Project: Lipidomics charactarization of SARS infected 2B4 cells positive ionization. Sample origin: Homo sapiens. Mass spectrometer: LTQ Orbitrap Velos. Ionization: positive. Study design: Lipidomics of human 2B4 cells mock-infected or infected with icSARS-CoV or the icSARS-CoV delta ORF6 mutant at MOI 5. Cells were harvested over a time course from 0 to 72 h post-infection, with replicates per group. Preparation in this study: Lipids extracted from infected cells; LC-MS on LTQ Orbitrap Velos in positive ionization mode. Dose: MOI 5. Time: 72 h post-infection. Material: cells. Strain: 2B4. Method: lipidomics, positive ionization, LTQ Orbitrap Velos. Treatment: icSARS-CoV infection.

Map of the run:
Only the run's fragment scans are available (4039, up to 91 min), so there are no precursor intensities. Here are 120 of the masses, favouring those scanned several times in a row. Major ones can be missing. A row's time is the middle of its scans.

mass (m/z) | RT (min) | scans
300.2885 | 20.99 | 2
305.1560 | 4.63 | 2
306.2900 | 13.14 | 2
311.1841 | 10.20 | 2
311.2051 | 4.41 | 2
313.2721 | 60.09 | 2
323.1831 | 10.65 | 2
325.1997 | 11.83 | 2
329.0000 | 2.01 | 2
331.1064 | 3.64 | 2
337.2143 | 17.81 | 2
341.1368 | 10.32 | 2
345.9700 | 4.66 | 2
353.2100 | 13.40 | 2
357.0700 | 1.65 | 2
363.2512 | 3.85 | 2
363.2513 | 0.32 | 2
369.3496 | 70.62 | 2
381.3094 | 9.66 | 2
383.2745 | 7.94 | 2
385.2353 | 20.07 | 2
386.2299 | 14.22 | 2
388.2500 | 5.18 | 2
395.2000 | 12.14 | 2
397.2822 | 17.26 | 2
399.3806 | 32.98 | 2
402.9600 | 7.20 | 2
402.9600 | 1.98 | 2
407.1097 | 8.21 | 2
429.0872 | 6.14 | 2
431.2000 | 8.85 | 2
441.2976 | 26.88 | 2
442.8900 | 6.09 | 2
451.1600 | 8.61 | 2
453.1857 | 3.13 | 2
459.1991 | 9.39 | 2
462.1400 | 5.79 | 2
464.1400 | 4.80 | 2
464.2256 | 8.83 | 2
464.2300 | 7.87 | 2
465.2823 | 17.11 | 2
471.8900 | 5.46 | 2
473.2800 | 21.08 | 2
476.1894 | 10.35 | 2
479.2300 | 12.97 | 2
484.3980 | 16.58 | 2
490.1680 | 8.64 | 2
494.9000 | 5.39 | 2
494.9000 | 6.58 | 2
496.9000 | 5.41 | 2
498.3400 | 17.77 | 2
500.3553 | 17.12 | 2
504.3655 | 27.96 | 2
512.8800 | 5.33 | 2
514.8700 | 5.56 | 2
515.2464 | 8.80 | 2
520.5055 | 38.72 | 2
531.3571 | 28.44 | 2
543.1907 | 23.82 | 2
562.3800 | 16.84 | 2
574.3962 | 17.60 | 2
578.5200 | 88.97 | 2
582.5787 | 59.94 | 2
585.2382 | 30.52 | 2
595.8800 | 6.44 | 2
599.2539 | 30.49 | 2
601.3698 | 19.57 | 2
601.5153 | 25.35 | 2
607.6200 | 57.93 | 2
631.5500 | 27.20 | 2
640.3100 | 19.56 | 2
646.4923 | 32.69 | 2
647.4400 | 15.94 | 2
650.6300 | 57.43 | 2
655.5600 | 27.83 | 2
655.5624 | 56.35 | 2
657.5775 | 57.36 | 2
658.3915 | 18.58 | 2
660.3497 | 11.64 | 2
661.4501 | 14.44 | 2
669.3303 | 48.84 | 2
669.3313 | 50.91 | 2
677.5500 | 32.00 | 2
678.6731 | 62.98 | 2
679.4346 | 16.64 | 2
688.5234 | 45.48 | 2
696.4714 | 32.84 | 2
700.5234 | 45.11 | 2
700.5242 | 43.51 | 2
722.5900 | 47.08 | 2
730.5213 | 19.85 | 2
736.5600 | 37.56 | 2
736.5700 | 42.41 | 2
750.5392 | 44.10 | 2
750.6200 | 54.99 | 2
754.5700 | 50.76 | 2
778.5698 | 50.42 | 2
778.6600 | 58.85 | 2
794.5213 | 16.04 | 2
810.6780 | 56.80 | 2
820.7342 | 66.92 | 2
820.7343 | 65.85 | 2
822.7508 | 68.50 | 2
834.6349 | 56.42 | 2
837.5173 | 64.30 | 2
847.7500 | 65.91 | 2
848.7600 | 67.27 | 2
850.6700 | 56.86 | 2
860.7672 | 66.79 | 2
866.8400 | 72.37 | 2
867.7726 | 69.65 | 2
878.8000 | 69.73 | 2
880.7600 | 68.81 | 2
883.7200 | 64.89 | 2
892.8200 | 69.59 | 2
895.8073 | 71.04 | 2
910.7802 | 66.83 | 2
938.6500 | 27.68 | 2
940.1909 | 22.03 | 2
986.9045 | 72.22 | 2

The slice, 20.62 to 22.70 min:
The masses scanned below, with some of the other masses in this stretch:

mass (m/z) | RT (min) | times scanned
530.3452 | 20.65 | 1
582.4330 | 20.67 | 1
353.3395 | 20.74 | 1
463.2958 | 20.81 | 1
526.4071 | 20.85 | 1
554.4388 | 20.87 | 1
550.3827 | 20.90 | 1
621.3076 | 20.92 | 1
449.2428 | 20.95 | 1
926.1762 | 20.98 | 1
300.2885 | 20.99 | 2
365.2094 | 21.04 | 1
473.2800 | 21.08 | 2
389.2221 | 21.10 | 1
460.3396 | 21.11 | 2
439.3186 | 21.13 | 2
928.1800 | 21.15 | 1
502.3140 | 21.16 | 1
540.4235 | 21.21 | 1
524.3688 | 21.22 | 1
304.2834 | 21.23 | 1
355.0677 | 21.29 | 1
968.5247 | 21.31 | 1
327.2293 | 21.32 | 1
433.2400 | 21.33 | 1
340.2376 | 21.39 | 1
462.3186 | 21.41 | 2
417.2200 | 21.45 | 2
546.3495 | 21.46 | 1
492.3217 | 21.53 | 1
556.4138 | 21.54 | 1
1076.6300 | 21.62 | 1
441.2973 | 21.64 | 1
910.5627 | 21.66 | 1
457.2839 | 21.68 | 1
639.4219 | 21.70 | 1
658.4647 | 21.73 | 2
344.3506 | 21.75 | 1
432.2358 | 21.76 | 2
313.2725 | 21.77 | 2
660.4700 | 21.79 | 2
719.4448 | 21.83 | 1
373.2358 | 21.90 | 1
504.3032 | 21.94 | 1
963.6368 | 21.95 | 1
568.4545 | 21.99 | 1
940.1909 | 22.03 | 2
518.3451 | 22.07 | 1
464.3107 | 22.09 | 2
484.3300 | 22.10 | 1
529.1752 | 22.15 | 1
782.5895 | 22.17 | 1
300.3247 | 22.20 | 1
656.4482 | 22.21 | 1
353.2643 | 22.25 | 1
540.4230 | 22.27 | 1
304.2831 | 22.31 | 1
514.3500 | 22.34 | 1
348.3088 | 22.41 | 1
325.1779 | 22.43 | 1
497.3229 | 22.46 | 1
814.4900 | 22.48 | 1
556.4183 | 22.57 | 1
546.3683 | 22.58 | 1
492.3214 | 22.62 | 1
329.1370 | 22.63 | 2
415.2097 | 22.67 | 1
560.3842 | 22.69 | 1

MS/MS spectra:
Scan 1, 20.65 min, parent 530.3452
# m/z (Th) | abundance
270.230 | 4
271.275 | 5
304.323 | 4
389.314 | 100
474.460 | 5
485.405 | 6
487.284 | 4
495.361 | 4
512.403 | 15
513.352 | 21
Best ion formula, uncertain: C31H48NO6+. A better scan would help confirm this.

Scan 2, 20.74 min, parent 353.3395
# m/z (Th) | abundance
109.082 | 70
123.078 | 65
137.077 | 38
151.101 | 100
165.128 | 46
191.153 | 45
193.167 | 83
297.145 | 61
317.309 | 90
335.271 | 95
Ion formula C23H45O2+; adduct and structure open. A better scan would help confirm this. Some main peaks are unassigned, so the spectrum may be mixed.

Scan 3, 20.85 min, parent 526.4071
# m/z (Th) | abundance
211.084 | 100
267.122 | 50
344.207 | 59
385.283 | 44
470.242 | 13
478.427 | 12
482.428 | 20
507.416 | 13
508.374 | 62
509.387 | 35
Best ion formula, uncertain: C30H56NO6+. A better scan would help confirm this.

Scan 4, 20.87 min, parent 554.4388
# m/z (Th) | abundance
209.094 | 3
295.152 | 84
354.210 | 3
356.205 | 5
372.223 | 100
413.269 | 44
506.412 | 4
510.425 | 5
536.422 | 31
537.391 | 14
Ion formula C32H60NO6+; adduct and structure open. A better scan would help confirm this.

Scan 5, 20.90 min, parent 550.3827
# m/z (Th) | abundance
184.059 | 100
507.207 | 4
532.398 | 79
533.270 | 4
Best ion formula, uncertain: C28H57NO7P+. A better scan would help confirm this.
Peak formulas, by exact mass: 184.059 C8H10NO4+

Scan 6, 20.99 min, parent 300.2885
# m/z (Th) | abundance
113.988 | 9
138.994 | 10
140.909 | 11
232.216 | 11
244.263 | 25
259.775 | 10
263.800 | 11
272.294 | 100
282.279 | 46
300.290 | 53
Ion formula C18H38NO2+; adduct and structure open. A better scan would help confirm this.
Peak formulas, by exact mass: 300.290 C18H38NO2+ (precursor) | 282.279 C18H36NO+ (loss of H2O) | 272.294 C17H38NO+ (loss of CO) | 244.263 C15H34NO+ (loss of C3H4O)

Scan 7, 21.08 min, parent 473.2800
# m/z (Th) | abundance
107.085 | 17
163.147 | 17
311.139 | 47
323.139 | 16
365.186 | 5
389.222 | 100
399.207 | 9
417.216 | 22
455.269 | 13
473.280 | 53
By mass alone: 163.147 C12H19+, 107.085 C8H11+. Ranked ion formulas (unconfirmed): C28H42O4P+, score 0.22.

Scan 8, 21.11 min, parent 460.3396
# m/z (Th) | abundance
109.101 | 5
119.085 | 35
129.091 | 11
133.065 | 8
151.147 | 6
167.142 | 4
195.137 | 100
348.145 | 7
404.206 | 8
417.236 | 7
Ion formula C28H46NO4+; adduct and structure open. A better scan would help confirm this.
Peak formulas, by exact mass: 195.137 C12H19O2+ | 151.147 C11H19+ | 133.065 C9H9O+ | 129.091 C7H13O2+ | 119.085 C9H11+ | 109.101 C8H13+
Ranked candidates for C28H42O4 [M+NH4]+: CC(C)(C)c1cc(OOc2cc(C(C)(C)C)c(O)c(C(C)(C)C)c2)cc(C(C)(C)C)c1O: 0.17 | other: 0.83

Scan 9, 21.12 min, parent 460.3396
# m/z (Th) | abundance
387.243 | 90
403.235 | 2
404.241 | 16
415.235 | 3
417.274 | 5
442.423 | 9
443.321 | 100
Ion formula C28H46NO4+; adduct and structure open. A better scan would help confirm this. Some main peaks are unassigned, so the spectrum may be mixed.

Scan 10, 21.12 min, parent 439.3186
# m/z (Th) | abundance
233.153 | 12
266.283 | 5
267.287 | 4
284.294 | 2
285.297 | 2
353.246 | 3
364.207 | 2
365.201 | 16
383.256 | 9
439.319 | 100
Best ion formula, uncertain: C29H43O3+. A better scan would help confirm this.

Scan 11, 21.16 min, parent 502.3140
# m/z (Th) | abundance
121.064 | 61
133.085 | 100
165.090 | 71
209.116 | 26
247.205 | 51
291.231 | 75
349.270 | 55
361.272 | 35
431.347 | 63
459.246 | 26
[M+NH4]+ of C29H40O6; a weak lead is CCCc1ccc(C2OC(C(O)CO)C3OC(c4ccc(CCC)cc4)OC(CCC)C3O2)cc1 or something close to it. This spectrum alone may not be enough to confirm it.
Peak formulas, by exact mass: 361.272 C23H37O3+ | 291.231 C19H31O2+ | 247.205 C17H27O+ | 209.116 C12H17O3+ | 165.090 C10H13O2+ | 121.064 C8H9O+
Ranked candidates for C29H40O6 [M+NH4]+: CCCc1ccc(C2OC(C(O)CO)C3OC(c4ccc(CCC)cc4)OC(CCC)C3O2)cc1: 0.47 | other: 0.53

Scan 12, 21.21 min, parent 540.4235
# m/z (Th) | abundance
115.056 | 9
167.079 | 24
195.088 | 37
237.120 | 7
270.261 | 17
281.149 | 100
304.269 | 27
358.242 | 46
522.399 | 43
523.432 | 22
Best ion formula, uncertain: C31H58NO6+. A better scan would help confirm this. Some main peaks are unassigned, so the spectrum may be mixed.

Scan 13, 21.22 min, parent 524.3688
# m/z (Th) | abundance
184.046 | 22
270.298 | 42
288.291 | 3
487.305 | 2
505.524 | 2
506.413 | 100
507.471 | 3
Best ion formula, uncertain: C26H55NO7P+. Some main peaks are unassigned, so the spectrum may be mixed.

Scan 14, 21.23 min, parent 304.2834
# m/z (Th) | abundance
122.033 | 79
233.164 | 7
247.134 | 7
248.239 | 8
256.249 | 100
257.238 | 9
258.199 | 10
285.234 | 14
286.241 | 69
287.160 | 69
Ion formula C17H38NO3+; adduct and structure open. A better scan would help confirm this. Some main peaks are unassigned, so the spectrum may be mixed.

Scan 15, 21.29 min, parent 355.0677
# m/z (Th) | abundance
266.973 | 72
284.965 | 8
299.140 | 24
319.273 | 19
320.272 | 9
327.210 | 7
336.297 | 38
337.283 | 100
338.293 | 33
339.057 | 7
Reads as siloxane background ion. A better scan would help confirm this.

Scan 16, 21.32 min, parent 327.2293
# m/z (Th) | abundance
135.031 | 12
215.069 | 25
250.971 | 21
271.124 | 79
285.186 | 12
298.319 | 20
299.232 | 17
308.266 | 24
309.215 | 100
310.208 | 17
Best ion formula, uncertain: C22H31O2+. A better scan would help confirm this.

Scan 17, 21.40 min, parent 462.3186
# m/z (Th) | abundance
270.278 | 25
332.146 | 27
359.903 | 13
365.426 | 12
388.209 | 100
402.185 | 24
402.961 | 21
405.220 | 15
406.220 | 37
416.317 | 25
Best ion formula, uncertain: C27H44NO5+. A better scan would help confirm this.

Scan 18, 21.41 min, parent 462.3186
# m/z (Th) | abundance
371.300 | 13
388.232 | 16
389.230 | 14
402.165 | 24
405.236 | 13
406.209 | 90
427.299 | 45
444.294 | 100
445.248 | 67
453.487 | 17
Best ion formula, uncertain: C27H44NO5+. A better scan would help confirm this. Some main peaks are unassigned, so the spectrum may be mixed.

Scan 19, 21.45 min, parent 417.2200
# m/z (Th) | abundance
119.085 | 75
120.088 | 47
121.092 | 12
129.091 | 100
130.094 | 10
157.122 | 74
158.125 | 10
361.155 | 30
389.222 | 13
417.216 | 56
By mass alone: 157.122 C9H17O2+, 129.091 C7H13O2+, 119.085 C9H11+. Ranked ion formulas (unconfirmed): C19H33N2O8+, score 0.09.

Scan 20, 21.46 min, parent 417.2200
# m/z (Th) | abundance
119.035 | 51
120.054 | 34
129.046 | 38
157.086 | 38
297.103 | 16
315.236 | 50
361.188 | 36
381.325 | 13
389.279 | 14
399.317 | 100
By mass alone: 157.086 C8H13O3+, 119.035 C5H3N4+.

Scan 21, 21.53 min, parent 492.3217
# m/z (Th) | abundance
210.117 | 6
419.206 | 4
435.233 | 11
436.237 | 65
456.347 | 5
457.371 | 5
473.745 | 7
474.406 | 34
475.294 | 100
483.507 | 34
Best ion formula, uncertain: C28H47NO4P+. Another ion of the same compound would help confirm this. Some main peaks are unassigned, so the spectrum may be mixed.

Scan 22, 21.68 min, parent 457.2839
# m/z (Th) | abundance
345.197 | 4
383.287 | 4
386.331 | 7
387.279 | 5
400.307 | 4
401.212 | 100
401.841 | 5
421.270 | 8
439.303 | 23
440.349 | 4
Best ion formula, uncertain: C28H42O3P+. Another ion of the same compound would help confirm this. Some main peaks are unassigned, so the spectrum may be mixed.

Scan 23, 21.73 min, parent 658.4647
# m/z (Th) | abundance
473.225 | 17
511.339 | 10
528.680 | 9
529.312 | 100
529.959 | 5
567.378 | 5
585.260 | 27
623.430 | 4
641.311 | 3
Ion C39H64NO7+, likely [M+NH4]+ of C39H60O7; structure open. Class: Benzene and substituted derivatives. A better scan would help confirm this.
Peak formulas, by exact mass: 529.312 C31H45O7+ | 511.339 C32H47O5+
Ranked candidates for C39H60O7 [M+NH4]+: CC(CO)(COC(=O)CCc1cc(C(C)(C)C)c(O)c(C(C)(C)C)c1)COC(=O)CCc1cc(C(C)(C)C)c(O)c(C(C)(C)C)c1 (in silico): 0.13 | other: 0.87

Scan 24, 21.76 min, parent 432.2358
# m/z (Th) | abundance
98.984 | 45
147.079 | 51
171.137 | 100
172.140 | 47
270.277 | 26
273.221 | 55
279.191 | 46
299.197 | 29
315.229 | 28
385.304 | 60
Best ion formula, uncertain: C24H34NO6+.

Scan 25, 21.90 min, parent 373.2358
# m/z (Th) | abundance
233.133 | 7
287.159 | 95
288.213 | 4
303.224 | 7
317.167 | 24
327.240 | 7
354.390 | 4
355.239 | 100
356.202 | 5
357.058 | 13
Best ion formula, uncertain: C23H33O4+. A better scan would help confirm this. Some main peaks are unassigned, so the spectrum may be mixed.

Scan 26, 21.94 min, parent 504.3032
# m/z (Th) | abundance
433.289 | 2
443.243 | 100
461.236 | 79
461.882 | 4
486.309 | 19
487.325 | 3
Best ion formula, uncertain: C23H48NNaO7P+. A better scan would help confirm this.

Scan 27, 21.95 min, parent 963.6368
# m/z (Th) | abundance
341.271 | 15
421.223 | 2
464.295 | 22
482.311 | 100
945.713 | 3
Ion formula C46H97N2O14P2+; adduct and structure open. A better scan would help confirm this.

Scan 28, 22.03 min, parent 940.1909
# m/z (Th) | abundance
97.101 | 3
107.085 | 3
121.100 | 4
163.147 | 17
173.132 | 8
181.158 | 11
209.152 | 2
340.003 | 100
By mass alone: 173.132 C13H17+, 163.147 C12H19+.

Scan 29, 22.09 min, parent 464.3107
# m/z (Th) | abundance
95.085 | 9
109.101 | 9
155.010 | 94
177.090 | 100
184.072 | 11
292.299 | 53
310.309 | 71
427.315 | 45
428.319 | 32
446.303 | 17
Ion C23H47NO6P+, likely [M+H]+ of C23H46NO6P; structure open. Class: Glycerophospholipids.
Peak formulas, by exact mass: 310.309 C20H40NO+ | 292.299 C20H38N+ | 184.072 C5H15NO4P+ | 177.090 C11H13O2+ | 155.010 C3H8O5P+ | 109.101 C8H13+ | 95.085 C7H11+

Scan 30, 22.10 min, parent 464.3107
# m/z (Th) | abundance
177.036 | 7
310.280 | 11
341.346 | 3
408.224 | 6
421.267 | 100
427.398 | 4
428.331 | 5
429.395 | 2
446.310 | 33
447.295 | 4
Ion formula C23H47NO6P+; adduct and structure open. A better scan would help confirm this.

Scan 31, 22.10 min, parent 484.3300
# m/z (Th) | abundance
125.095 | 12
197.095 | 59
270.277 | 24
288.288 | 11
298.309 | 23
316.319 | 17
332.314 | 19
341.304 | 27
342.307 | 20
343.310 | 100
By mass alone: 125.095 C8H13O+.

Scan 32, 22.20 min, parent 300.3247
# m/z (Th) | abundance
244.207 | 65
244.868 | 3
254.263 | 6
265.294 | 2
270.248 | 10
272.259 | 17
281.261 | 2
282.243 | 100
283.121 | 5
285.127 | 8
Ion formula C19H42NO+; adduct and structure open. A better scan would help confirm this. Some main peaks are unassigned, so the spectrum may be mixed.

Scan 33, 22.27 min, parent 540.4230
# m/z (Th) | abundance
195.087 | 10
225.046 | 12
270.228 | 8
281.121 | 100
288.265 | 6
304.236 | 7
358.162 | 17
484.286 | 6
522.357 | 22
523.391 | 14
Best ion formula, uncertain: C31H58NO6+. A better scan would help confirm this.

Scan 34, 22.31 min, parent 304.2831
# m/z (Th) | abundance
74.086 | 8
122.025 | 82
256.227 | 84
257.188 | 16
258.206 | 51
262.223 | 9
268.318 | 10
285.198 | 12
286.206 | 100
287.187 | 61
Ion formula C17H38NO3+; adduct and structure open. A better scan would help confirm this. Some main peaks are unassigned, so the spectrum may be mixed.

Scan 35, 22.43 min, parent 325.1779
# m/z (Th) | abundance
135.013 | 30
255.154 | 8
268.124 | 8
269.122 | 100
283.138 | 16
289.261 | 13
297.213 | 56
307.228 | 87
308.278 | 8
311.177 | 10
Best ion formula, uncertain: C21H25O3+. A better scan would help confirm this. Some main peaks are unassigned, so the spectrum may be mixed.

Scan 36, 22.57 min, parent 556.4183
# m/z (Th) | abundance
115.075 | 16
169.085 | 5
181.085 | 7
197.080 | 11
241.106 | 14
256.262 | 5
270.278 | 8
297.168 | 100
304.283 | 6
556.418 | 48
Best ion formula, uncertain: C31H58NO7+.
Peak formulas, by exact mass: 556.418 C31H58NO7+ (precursor) | 304.283 C17H38NO3+ | 297.168 C16H25O5+ | 270.278 C17H36NO+ | 256.262 C16H34NO+ | 241.106 C12H17O5+ | 197.080 C10H13O4+ | 181.085 C10H13O3+ | 169.085 C9H13O3+ | 115.075 C6H11O2+

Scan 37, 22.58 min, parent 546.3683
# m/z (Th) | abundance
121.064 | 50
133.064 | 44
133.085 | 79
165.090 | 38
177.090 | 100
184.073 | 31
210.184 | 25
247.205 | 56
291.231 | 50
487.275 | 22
By mass alone: 133.085 C6H13O3+, 121.064 C8H9O+.

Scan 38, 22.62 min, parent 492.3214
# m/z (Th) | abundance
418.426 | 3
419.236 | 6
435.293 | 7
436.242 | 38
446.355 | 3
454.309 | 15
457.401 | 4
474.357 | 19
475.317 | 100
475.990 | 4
Best ion formula, uncertain: C28H47NO4P+. Another ion of the same compound would help confirm this.
Peak formulas, by exact mass: 475.317 C28H46NO3P+•

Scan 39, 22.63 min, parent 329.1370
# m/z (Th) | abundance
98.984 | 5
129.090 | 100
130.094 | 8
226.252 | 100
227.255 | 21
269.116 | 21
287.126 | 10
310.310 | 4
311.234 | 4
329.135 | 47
Best ion formula, uncertain: C19H21O5+. A better scan would help confirm this.
Peak formulas, by exact mass: 329.135 C19H21O5+ (precursor) | 287.126 C17H19O4+ (loss of C2H2O) | 269.116 C17H17O3+ (loss of C2H4O2) | 129.090 C7H13O2+

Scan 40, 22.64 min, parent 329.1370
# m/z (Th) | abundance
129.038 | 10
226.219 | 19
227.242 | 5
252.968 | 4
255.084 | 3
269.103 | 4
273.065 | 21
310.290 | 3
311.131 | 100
Best ion formula, uncertain: C19H21O5+. A better scan would help confirm this.

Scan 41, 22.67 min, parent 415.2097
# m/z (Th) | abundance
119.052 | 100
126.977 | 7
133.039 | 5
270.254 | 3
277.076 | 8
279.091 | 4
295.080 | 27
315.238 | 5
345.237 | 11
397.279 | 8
Best ion formula, uncertain: C24H31O6+. A better scan would help confirm this. Some main peaks are unassigned, so the spectrum may be mixed.

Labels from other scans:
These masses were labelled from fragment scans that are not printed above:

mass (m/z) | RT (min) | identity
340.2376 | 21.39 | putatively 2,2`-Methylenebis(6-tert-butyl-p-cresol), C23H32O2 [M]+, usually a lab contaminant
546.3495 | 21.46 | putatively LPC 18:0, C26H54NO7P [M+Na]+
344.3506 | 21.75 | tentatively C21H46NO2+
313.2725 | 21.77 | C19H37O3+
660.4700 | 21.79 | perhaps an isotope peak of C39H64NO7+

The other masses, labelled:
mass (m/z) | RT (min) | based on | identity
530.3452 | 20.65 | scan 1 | tentatively C31H48NO6+
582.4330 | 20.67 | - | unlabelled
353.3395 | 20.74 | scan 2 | probably C23H45O2+ (the spectrum may be mixed)
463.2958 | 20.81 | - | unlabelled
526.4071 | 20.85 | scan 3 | tentatively C30H56NO6+
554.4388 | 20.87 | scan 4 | probably C32H60NO6+
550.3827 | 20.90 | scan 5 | tentatively C28H57NO7P+
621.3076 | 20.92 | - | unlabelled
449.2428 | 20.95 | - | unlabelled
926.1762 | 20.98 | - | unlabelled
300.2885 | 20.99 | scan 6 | probably C18H38NO2+
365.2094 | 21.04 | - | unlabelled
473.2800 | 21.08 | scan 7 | unlabelled
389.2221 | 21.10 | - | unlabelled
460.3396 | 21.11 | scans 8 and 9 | probably C28H46NO4+
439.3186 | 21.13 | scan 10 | tentatively C29H43O3+
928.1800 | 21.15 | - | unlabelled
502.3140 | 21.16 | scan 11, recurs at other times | tentatively CCCc1ccc(C2OC(C(O)CO)C3OC(c4ccc(CCC)cc4)OC(CCC)C3O2)cc1 or an isomer, C29H40O6 [M+NH4]+ (perhaps background, or a peak's tail)
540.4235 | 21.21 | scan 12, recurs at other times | tentatively C31H58NO6+ (the spectrum may be mixed) (perhaps background, or a peak's tail)
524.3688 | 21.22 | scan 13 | tentatively C26H55NO7P+ (the spectrum may be mixed)
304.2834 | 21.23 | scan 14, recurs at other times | probably C17H38NO3+ (the spectrum may be mixed) (perhaps background, or a peak's tail)
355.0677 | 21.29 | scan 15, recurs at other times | probably a siloxane background ion (perhaps background, or a peak's tail)
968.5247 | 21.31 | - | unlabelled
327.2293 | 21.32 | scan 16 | tentatively C22H31O2+
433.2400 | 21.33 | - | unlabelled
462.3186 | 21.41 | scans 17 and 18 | tentatively C27H44NO5+
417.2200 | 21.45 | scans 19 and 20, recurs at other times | unlabelled (perhaps background, or a peak's tail)
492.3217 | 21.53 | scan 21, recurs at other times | tentatively C28H47NO4P+ (the spectrum may be mixed) (perhaps background, or a peak's tail)
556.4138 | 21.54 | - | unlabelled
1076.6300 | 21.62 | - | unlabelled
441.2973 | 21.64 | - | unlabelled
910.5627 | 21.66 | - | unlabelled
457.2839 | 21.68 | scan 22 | tentatively C28H42O3P+ (the spectrum may be mixed)
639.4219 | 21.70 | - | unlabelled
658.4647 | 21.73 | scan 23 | probably C39H60O7 [M+NH4]+
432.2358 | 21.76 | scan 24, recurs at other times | tentatively C24H34NO6+ (perhaps background, or a peak's tail)
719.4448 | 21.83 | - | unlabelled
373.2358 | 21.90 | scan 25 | tentatively C23H33O4+ (the spectrum may be mixed)
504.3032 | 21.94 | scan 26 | tentatively C23H48NNaO7P+
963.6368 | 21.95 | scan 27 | probably C46H97N2O14P2+
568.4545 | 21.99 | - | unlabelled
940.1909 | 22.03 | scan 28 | unlabelled
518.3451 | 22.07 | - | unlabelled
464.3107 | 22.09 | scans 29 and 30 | probably C23H46NO6P [M+H]+
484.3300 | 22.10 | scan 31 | unlabelled
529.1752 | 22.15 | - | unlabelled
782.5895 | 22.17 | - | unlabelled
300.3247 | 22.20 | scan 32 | probably C19H42NO+ (the spectrum may be mixed)
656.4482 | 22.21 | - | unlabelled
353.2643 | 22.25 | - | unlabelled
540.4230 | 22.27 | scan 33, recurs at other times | tentatively C31H58NO6+ (perhaps background, or a peak's tail)
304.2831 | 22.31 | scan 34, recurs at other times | probably C17H38NO3+ (the spectrum may be mixed) (perhaps background, or a peak's tail)
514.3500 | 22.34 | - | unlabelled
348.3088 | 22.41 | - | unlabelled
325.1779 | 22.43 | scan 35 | tentatively C21H25O3+ (the spectrum may be mixed)
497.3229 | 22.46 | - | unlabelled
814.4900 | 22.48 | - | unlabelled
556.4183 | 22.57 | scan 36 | tentatively C31H58NO7+
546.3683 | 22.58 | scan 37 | unlabelled
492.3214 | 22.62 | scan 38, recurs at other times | tentatively C28H47NO4P+ (perhaps background, or a peak's tail)
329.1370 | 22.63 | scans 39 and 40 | tentatively C19H21O5+
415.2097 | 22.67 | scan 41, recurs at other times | tentatively C24H31O6+ (the spectrum may be mixed) (perhaps background, or a peak's tail)
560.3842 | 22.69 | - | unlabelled